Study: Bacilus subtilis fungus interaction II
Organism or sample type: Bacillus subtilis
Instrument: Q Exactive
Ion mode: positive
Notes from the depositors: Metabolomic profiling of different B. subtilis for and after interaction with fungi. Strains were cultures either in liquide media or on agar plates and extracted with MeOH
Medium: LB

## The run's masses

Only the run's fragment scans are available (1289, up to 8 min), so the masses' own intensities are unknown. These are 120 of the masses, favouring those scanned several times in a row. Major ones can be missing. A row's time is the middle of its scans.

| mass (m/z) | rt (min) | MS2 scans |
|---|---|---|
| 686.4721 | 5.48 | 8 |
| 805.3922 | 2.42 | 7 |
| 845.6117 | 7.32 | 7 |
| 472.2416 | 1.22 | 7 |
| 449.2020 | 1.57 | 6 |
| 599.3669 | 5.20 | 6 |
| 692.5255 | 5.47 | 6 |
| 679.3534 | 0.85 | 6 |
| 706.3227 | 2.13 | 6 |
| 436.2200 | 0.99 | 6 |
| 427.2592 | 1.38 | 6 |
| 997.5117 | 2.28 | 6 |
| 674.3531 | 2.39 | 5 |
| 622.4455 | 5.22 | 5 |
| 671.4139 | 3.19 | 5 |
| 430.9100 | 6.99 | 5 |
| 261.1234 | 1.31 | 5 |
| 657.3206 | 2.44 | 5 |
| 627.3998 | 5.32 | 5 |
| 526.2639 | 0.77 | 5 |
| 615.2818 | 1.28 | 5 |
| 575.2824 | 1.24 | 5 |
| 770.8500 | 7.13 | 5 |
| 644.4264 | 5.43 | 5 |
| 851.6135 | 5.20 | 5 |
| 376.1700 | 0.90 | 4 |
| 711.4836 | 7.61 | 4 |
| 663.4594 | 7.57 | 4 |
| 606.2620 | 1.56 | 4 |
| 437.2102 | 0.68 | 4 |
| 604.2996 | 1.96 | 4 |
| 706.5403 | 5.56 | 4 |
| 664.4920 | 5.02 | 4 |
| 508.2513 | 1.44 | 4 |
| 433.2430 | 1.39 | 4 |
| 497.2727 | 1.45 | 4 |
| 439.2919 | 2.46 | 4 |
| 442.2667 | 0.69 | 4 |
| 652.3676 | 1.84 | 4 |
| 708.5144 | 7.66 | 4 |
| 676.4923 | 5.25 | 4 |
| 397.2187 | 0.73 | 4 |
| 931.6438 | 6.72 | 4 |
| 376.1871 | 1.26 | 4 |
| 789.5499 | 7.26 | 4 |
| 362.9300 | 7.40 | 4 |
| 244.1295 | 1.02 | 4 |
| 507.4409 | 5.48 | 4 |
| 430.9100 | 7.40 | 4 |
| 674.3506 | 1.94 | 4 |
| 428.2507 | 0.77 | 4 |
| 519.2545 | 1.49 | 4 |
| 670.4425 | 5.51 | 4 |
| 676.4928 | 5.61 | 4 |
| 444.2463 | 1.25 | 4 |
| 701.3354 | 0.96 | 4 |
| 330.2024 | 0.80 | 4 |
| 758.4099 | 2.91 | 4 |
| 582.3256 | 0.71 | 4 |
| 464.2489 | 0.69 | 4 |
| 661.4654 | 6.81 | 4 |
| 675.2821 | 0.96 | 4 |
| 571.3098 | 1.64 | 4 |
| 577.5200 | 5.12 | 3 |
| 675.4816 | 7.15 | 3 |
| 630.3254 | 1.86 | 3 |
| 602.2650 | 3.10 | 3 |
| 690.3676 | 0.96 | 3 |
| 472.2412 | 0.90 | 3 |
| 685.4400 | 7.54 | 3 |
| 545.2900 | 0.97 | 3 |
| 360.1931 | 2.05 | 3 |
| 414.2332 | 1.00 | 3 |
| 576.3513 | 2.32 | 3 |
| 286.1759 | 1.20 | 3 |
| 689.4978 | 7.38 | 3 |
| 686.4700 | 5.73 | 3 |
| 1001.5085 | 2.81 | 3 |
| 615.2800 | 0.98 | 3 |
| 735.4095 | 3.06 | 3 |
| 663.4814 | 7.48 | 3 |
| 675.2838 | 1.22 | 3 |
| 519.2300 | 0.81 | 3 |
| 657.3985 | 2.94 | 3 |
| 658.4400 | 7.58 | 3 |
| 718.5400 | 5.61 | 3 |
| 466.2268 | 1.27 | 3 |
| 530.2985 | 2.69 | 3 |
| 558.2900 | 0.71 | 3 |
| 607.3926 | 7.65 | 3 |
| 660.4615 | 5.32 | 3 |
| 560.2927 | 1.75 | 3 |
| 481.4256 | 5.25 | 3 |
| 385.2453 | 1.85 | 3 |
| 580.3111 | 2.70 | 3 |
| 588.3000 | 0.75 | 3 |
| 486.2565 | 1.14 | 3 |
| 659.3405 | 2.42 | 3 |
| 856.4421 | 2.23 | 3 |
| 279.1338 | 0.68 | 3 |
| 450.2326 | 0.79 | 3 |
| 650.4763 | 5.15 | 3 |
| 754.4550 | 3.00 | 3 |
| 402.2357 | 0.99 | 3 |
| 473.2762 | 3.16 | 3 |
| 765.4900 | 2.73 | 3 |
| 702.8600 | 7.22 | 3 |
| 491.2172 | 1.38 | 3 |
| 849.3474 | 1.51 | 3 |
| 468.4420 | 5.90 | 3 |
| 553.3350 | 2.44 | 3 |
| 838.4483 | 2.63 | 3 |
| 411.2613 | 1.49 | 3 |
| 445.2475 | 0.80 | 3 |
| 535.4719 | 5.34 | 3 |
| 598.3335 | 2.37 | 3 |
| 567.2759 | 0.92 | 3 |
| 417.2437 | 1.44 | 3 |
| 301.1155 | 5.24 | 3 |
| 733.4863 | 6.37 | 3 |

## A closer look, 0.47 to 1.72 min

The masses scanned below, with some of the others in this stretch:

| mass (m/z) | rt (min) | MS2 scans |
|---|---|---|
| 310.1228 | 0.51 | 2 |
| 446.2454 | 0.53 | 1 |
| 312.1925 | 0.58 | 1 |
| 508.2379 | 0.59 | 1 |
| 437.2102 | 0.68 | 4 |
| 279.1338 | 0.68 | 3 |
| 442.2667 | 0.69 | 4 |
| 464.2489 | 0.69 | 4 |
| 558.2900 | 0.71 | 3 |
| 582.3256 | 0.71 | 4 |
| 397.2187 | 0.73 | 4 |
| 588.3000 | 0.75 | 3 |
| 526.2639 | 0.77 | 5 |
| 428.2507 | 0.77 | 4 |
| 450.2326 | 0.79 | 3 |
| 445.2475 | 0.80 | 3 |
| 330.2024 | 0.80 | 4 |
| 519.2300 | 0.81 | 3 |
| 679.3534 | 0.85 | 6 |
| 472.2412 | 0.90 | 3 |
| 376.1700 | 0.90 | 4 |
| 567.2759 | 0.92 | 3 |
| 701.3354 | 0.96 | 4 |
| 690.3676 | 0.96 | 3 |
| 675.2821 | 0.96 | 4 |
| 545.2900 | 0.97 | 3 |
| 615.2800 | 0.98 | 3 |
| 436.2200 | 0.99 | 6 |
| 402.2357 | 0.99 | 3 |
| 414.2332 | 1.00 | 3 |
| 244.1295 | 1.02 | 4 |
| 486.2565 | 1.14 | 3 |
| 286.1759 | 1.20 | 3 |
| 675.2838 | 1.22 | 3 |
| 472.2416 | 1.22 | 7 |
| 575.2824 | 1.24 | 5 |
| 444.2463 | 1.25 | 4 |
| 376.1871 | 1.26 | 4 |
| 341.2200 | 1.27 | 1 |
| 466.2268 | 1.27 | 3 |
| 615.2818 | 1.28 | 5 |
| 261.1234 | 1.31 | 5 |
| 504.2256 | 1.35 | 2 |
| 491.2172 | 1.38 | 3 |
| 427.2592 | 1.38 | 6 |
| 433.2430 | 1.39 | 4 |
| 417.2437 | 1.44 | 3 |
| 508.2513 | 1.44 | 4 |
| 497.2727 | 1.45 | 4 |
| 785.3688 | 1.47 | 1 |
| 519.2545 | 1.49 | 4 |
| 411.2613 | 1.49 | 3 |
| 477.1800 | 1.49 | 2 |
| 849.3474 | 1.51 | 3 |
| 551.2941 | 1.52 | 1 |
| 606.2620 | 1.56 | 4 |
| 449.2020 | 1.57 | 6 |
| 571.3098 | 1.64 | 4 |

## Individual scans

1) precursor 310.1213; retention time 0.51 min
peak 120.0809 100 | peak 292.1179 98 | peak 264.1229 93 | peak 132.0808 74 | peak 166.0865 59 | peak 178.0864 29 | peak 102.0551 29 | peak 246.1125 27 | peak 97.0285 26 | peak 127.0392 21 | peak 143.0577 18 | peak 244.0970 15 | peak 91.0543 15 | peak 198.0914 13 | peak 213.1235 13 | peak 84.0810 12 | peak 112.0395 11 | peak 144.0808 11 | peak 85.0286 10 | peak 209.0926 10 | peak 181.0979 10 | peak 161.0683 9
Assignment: Small ions: 132.0808 C9H10N+, 127.0392 C6H7O3+, 120.0809 C8H10N+, 102.0551 C4H8NO2+, 91.0543 C7H7+.

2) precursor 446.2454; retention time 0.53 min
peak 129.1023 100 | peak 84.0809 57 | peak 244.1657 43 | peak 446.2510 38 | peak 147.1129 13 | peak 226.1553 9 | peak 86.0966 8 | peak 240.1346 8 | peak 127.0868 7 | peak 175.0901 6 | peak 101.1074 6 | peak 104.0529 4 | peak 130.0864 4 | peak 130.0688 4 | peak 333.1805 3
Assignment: Peaks explained: 244.1657 C11H22N3O3+, 147.1129 C6H15N2O2+, 129.1023 C6H13N2O+, 84.0809 C5H10N+. Likely formula C19H35N5O5S ([M+H]+, ion C19H36N5O5S+). Confidence 0.98.

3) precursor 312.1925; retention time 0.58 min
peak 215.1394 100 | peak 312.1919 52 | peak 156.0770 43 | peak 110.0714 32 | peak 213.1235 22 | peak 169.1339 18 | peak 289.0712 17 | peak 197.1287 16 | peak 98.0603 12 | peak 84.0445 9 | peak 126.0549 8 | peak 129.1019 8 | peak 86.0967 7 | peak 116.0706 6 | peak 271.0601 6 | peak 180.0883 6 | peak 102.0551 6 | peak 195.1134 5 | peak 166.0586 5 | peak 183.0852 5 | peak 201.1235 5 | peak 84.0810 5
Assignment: Fragments: 215.1394 C10H19N2O3+, 156.0770 C6H10N3O2+, 110.0714 C5H8N3+. Composition C15H26N3O4+; not identified further. Possibly formed in the source. Confidence 1.00.

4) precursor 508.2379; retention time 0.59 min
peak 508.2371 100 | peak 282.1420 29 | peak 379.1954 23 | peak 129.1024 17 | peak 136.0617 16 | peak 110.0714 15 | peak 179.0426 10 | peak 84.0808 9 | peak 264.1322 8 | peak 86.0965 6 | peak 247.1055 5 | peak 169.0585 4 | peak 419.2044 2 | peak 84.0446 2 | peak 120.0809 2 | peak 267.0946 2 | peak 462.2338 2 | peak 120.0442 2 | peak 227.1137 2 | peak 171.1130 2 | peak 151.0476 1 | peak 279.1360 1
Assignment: Fragment formulas: 379.1954 C16H28N4NaO5+, 179.0426 C6H8N2NaO3+, 136.0617 C5H6N5+, 129.1024 C6H13N2O+, 110.0714 C5H8N3+, 84.0808 C5H10N+. Likely formula C21H35N5O8 ([M+Na]+, ion C21H35N5NaO8+). Confidence 0.94.

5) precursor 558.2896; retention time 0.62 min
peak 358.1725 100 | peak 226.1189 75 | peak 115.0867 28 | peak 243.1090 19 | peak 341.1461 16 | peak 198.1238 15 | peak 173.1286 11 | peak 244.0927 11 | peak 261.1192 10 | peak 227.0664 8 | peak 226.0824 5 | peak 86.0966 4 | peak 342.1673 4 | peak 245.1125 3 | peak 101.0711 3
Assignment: Assigned product ions: 358.1725 C14H24N5O6+, 341.1461 C14H21N4O6+, 226.1189 C10H16N3O3+, 115.0867 C5H11N2O+. Likely formula C23H39N7O9 ([M+H]+, ion C23H40N7O9+). Confidence 1.00. Class: Polypeptides.
Candidates for C23H39N7O9 [M+H]+, with the chance of each:
- 0.16 CC(C)CC(NC(=O)C(N)CO)C(=O)N1CCCC1C(=O)NC(CCC(N)=O)C(=O)NC(CC(N)=O)C(=O)O
- 0.09 CCC(C)C(NC(=O)C(N)CO)C(=O)N1CCCC1C(=O)NC(CCC(N)=O)C(=O)NC(CC(N)=O)C(=O)O (in silico)
- 0.75 none of these

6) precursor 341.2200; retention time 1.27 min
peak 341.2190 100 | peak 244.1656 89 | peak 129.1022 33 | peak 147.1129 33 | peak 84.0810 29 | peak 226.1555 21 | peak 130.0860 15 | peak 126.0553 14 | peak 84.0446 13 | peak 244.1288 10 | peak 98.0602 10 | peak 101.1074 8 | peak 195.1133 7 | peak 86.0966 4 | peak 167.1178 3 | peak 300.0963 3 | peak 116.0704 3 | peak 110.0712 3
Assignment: Assigned ions: 244.1656 C11H22N3O3+, 147.1129 C6H15N2O2+, 129.1022 C6H13N2O+. [M+H]+ of C16H28N4O4; probably prolylprolyllysine, NCCCCC(NC(=O)C1CCCN1C(=O)C1CCCN1)C(=O)O or a near isomer. Confidence 0.88. Class: Polypeptides.
Candidates for C16H28N4O4 [M+H]+, with the chance of each:
- 0.45 prolylprolyllysine, NCCCCC(NC(=O)C1CCCN1C(=O)C1CCCN1)C(=O)O
- 0.55 none of these

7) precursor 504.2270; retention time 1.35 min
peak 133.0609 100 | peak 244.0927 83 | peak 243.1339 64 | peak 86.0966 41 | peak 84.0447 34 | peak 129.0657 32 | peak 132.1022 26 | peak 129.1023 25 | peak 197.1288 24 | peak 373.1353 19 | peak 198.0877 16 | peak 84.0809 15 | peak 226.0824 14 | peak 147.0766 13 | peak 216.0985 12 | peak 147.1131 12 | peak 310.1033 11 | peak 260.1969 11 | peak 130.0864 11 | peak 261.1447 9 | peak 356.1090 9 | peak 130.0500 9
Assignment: Assigned product ions: 244.0927 C9H14N3O5+, 133.0609 C4H9N2O3+. Likely formula C20H33N5O10 ([M+H]+, ion C20H34N5O10+). Confidence 0.98.

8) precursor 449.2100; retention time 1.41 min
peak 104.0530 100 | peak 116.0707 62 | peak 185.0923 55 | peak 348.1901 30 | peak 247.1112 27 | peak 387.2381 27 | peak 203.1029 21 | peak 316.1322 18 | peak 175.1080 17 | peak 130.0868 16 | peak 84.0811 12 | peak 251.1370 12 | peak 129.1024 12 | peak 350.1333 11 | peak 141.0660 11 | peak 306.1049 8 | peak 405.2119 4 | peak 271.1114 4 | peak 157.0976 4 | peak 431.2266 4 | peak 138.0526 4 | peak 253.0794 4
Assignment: Likely formula C18H32N4O7S ([M+H]+, ion C18H33N4O7S+). A better scan would help confirm this. Confidence 0.77.
Candidates for C18H32N4O7S [M+H]+, with the chance of each:
- 0.40 CSCCC(NC(=O)C(NC(=O)C(N)C(C)O)C(C)O)C(=O)N1CCCC1C(=O)O
- 0.60 none of these

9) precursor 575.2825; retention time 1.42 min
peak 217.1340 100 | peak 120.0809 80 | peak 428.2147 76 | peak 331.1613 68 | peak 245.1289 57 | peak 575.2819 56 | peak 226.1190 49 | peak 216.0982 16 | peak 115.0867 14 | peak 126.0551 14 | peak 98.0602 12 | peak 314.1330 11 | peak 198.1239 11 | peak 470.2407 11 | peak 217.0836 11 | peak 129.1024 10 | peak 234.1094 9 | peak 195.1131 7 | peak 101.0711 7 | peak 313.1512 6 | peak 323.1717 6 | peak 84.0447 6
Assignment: Fragments: 428.2147 C18H30N5O7+, 331.1613 C13H23N4O6+, 217.1340 C13H17N2O+, 120.0809 C8H10N+. [M+H]+ of C27H38N6O8; probably NC(=O)CCC(NC(=O)C1CCCN1C(=O)C1CCCN1C(=O)C(N)Cc1ccccc1)C(=O)NC(CO)C(=O)O or a near isomer. Confidence 0.78. Class: Polypeptides.

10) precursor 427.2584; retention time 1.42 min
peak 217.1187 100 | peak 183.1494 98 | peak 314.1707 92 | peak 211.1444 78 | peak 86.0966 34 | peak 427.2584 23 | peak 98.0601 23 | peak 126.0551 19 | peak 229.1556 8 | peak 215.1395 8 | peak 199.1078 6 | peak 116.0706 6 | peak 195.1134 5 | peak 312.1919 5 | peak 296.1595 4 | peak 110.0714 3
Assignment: Peaks explained: 314.1707 C14H24N3O5+, 217.1187 C9H17N2O4+, 183.1494 C10H19N2O+. Likely formula C20H34N4O6 ([M+H]+, ion C20H35N4O6+). Confidence 1.00. Class: Polypeptides.
Candidates for C20H34N4O6 [M+H]+, with the chance of each:
- 0.12 CC(C)CC(N)C(=O)N1CCCC1C(=O)N1CCCC1C(=O)NC(C(=O)O)C(C)O (in silico)
- 0.08 CCC(C)C(N)C(=O)N1CCCC1C(=O)N1CCCC1C(=O)NC(C(=O)O)C(C)O (in silico)
- 0.80 none of these

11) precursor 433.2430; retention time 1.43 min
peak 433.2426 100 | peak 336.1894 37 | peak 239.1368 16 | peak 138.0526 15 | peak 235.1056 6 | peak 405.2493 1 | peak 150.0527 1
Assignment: Fragment formulas: 336.1894 C15H27N3NaO4+, 239.1368 C10H20N2NaO3+, 138.0526 C5H9NNaO2+. [M+Na]+ of C20H34N4O5; a weak lead is CC(C)C(N)C(=O)NC(C(=O)N1CCCC1C(=O)N1CCCC1C(=O)O)C(C)C or something close to it. Confidence 0.67. Class: Polypeptides.

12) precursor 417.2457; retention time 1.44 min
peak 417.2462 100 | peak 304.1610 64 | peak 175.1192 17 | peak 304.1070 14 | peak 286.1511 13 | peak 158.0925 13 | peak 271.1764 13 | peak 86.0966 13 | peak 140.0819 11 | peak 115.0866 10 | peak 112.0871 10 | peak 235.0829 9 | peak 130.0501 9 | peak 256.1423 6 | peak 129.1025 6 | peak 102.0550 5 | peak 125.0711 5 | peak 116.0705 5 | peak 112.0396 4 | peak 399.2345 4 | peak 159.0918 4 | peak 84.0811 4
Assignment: Small ions: 158.0925 C6H12N3O2+, 140.0819 C6H10N3O+, 130.0501 C5H8NO3+, 115.0866 C5H11N2O+, 86.0966 C5H12N+. Formula candidates: C17H33N6O6+ 0.31. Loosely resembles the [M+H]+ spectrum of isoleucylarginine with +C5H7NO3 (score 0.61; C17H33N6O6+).

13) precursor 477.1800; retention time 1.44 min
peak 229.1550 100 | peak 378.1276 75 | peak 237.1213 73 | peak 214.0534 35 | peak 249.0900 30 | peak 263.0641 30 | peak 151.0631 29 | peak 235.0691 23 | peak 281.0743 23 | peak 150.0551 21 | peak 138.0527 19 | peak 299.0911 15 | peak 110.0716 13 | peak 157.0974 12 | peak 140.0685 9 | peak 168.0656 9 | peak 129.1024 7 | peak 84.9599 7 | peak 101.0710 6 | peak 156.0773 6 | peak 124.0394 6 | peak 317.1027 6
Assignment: Small ions: 157.0974 C7H13N2O2+, 101.0710 C4H9N2O+.

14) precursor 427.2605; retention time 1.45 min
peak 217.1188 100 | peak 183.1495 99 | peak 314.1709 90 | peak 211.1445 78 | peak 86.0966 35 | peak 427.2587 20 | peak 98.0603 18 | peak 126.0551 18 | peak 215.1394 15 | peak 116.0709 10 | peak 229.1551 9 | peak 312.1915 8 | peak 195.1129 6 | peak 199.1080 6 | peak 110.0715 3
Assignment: Small ions: 116.0709 C5H10NO2+, 98.0603 C5H8NO+, 86.0966 C5H12N+. Formula candidates: C22H39N2O4S+ 0.18.

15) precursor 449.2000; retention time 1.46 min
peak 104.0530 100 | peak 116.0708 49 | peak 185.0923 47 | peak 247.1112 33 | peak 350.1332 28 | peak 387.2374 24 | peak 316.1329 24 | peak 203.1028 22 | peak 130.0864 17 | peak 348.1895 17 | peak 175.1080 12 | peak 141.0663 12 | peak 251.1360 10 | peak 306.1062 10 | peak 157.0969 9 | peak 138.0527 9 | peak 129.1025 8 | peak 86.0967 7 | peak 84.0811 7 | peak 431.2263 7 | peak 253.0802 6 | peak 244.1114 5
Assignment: Likely formula C19H30N4O7 ([M+Na]+, ion C19H30N4NaO7+). A better scan would help confirm this. Confidence 0.82.
Candidates for C19H30N4O7 [M+Na]+, with the chance of each:
- 0.12 CC(C)C(NC(=O)C1CCCN1C(=O)C(NC(=O)C1CCC(=O)N1)C(C)O)C(=O)O (in silico)
- 0.88 none of these

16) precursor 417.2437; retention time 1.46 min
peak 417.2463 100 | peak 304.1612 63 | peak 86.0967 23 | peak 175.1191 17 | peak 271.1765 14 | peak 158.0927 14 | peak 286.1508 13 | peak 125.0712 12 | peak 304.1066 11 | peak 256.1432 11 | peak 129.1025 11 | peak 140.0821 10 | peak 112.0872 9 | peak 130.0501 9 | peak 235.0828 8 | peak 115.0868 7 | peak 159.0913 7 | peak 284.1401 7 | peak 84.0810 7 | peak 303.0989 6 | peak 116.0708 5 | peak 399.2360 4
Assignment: Small ions: 130.0501 C5H8NO3+, 129.1025 C6H13N2O+, 125.0712 C6H9N2O+, 115.0868 C5H11N2O+, 86.0967 C5H12N+.

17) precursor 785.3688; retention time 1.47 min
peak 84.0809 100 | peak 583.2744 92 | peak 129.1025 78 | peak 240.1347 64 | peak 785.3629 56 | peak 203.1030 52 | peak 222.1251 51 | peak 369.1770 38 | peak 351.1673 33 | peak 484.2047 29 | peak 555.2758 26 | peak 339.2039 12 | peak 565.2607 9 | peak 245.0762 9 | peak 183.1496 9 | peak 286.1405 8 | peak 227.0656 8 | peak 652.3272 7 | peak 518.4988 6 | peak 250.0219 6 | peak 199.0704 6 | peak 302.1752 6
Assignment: Small ions: 129.1025 C6H13N2O+, 84.0809 C5H10N+.

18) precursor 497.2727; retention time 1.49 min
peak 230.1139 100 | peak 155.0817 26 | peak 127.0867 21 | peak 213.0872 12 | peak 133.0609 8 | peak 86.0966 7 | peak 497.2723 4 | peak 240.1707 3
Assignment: Assigned product ions: 230.1139 C9H16N3O4+, 155.0817 C7H11N2O2+. [M+H]+ of C22H36N6O7; a weak lead is CCC(C)C(NC(=O)C1CCCN1C(=O)CN)C(=O)N1CCCC1C(=O)NC(CC(N)=O)C(=O)O or something close to it. Confidence 0.52. Class: Polypeptides.

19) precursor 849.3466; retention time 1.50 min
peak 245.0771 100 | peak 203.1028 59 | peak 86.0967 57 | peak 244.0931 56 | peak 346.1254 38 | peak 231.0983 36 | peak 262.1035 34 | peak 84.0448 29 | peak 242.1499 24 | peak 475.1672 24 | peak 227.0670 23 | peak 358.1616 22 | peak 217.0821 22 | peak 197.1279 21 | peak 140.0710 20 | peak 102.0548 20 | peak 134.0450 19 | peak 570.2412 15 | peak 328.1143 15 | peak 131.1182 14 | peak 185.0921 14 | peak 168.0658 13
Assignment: Fragment formulas: 242.1499 C11H20N3O3+, 217.0821 C8H13N2O5+, 203.1028 C8H15N2O4+, 197.1279 C10H17N2O2+, 86.0967 C5H12N+, 84.0448 C4H6NO+. Likely formula C33H52N8O18 ([M+H]+, ion C33H53N8O18+). Confidence 0.86.

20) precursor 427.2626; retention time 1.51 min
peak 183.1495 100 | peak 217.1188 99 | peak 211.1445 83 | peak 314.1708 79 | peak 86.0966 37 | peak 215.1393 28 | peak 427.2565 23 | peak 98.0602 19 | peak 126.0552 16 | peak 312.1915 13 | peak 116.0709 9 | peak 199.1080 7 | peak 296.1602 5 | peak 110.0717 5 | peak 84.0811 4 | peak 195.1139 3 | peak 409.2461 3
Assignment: Small ions: 126.0552 C6H8NO2+, 116.0709 C5H10NO2+, 98.0602 C5H8NO+, 86.0966 C5H12N+. Formula candidates: C22H39N2O4S+ 0.35.

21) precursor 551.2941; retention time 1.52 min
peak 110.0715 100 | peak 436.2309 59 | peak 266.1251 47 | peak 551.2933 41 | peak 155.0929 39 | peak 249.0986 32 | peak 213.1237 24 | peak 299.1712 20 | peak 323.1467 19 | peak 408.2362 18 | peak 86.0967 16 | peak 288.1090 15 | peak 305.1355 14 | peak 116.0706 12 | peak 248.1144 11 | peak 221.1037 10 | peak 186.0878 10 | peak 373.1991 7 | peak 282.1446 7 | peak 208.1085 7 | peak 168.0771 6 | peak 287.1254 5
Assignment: Assigned product ions: 436.2309 C19H30N7O5+, 213.1237 C10H17N2O3+, 155.0929 C6H11N4O+, 110.0715 C5H8N3+. Likely formula C24H38N8O7 ([M+H]+, ion C24H39N8O7+). Confidence 1.00. Class: Polypeptides.
Candidates for C24H38N8O7 [M+H]+, with the chance of each:
- 0.07 CCC(C)C(NC(=O)CNC(=O)C(CCC(N)=O)NC(=O)C(N)Cc1cnc[nH]1)C(=O)N1CCCC1C(=O)O (in silico)
- 0.05 CC(C)CC(NC(=O)CNC(=O)C(CCC(N)=O)NC(=O)C(N)Cc1cnc[nH]1)C(=O)N1CCCC1C(=O)O (in silico)
- 0.88 none of these

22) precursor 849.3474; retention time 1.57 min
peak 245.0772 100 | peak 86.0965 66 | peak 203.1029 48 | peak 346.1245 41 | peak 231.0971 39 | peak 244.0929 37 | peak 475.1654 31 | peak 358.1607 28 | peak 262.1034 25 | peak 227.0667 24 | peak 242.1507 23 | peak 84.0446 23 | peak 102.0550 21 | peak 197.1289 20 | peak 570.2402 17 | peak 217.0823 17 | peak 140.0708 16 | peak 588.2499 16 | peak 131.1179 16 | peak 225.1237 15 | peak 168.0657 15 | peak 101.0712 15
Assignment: Peaks explained: 262.1034 C9H16N3O6+, 244.0929 C9H14N3O5+, 242.1507 C11H20N3O3+, 231.0971 C9H15N2O5+, 203.1029 C8H15N2O4+, 86.0965 C5H12N+. Likely formula C33H52N8O18 ([M+H]+, ion C33H53N8O18+). Confidence 0.86.

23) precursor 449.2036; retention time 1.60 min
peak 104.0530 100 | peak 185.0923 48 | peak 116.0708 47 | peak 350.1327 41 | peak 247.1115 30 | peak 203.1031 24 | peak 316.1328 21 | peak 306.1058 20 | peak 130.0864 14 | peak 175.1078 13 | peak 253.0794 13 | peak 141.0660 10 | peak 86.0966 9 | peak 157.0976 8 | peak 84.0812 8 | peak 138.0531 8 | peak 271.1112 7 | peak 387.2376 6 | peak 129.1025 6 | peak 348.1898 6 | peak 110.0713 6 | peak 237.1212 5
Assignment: Likely formula C19H30N4O7 ([M+Na]+, ion C19H30N4NaO7+). A better scan would help confirm this. Confidence 0.84.
Candidates for C19H30N4O7 [M+Na]+, with the chance of each:
- 0.12 CC(C)C(NC(=O)C1CCCN1C(=O)C(NC(=O)C1CCC(=O)N1)C(C)O)C(=O)O (in silico)
- 0.88 none of these

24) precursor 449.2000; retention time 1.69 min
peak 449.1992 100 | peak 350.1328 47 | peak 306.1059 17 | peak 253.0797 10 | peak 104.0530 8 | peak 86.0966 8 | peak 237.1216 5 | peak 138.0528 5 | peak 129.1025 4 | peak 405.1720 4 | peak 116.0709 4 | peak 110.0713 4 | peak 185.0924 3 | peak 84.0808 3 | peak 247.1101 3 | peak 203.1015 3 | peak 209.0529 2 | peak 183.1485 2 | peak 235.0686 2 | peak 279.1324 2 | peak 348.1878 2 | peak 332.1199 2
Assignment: Likely formula C19H30N4O7 ([M+Na]+, ion C19H30N4NaO7+). A better scan would help confirm this. Confidence 0.82.
Candidates for C19H30N4O7 [M+Na]+, with the chance of each:
- 0.12 CC(C)C(NC(=O)C1CCCN1C(=O)C(NC(=O)C1CCC(=O)N1)C(C)O)C(=O)O (in silico)
- 0.88 none of these

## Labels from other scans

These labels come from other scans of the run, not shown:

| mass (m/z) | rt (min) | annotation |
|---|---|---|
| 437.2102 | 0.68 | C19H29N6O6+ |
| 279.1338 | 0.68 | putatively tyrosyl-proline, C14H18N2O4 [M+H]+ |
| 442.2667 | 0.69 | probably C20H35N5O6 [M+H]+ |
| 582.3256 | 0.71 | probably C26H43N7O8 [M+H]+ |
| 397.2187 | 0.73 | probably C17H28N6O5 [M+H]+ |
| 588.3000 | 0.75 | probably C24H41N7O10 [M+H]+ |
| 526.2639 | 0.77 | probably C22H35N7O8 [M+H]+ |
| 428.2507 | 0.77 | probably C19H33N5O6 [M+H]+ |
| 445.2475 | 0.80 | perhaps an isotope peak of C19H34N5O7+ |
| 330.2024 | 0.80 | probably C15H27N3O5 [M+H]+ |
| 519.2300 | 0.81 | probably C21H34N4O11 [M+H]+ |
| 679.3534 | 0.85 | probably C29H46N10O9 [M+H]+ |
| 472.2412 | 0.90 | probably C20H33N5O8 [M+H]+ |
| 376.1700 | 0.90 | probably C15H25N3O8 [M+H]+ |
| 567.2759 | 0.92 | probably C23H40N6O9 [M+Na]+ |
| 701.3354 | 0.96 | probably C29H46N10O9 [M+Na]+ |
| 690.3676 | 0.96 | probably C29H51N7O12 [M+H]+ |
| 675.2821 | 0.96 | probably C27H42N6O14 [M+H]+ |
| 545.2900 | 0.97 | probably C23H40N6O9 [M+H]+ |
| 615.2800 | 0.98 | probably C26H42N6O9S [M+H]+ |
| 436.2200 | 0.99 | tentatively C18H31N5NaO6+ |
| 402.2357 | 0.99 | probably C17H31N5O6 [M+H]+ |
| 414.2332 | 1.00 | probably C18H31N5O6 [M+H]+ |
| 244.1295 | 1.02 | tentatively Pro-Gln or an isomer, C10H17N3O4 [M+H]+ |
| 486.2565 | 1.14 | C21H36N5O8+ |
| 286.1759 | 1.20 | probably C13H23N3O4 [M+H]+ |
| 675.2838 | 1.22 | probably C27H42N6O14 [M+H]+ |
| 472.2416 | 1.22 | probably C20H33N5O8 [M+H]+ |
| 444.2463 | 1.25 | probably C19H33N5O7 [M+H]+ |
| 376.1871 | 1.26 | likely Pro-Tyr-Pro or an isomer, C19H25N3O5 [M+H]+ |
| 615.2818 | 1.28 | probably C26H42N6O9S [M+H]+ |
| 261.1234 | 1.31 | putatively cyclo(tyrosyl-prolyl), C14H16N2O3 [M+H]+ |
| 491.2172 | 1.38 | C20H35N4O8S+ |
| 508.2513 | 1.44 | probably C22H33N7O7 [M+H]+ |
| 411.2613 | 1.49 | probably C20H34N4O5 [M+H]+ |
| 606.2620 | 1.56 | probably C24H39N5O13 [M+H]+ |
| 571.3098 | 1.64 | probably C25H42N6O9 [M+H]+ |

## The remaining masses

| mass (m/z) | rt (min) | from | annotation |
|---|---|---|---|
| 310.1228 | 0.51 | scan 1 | no label |
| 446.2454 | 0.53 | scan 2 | probably C19H35N5O5S [M+H]+ |
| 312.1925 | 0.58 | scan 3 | C15H26N3O4+ |
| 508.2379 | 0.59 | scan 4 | probably C21H35N5O8 [M+Na]+ |
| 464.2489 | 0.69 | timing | probably [M+Na]+ of the molecule that gives 442.2667 (C20H35N5O6) |
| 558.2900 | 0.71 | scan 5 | probably C23H39N7O9 [M+H]+ |
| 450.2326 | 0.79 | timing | probably [M+Na]+ of the molecule that gives 428.2507 (C19H33N5O6) |
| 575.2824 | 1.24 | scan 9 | likely NC(=O)CCC(NC(=O)C1CCCN1C(=O)C1CCCN1C(=O)C(N)Cc1ccccc1)C(=O)NC(CO)C(=O)O or an isomer, C27H38N6O8 [M+H]+ |
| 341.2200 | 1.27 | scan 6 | likely prolylprolyllysine or an isomer, C16H28N4O4 [M+H]+ |
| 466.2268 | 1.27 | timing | probably [M+Na]+ of the molecule that gives 444.2463 (C19H33N5O7) |
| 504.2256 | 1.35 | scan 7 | probably C20H33N5O10 [M+H]+ |
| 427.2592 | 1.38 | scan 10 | probably C20H34N4O6 [M+H]+ |
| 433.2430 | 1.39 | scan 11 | tentatively CC(C)C(N)C(=O)NC(C(=O)N1CCCC1C(=O)N1CCCC1C(=O)O)C(C)C or an isomer, C20H34N4O5 [M+Na]+ |
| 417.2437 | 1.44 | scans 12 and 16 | no label |
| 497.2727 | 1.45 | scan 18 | tentatively CCC(C)C(NC(=O)C1CCCN1C(=O)CN)C(=O)N1CCCC1C(=O)NC(CC(N)=O)C(=O)O or an isomer, C22H36N6O7 [M+H]+ |
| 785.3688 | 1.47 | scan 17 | no label |
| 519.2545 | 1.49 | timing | probably [M+Na]+ of the molecule that gives 497.2727 (C22H36N6O7) |
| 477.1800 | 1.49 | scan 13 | no label |
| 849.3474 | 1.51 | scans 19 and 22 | probably C33H52N8O18 [M+H]+ |
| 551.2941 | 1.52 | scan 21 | probably C24H38N8O7 [M+H]+ |
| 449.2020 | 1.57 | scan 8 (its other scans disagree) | probably C18H32N4O7S [M+H]+ |

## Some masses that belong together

- At 0.69 min, 2 masses probably come from one molecule, C20H35N5O6: 442.2667 [M+H]+ and 464.2489 [M+Na]+.
- At 0.77 min, 2 masses probably come from one molecule, C19H33N5O6: 428.2507 [M+H]+ and 450.2326 [M+Na]+.
- At 1.25 min, 2 masses probably come from one molecule, C19H33N5O7: 444.2463 [M+H]+ and 466.2268 [M+Na]+.
- At 1.45 min, 2 masses probably come from one molecule, tentatively CCC(C)C(NC(=O)C1CCCN1C(=O)CN)C(=O)N1CCCC1C(=O)NC(CC(N)=O)C(=O)O or an isomer (C22H36N6O7): 497.2727 [M+H]+ and 519.2545 [M+Na]+.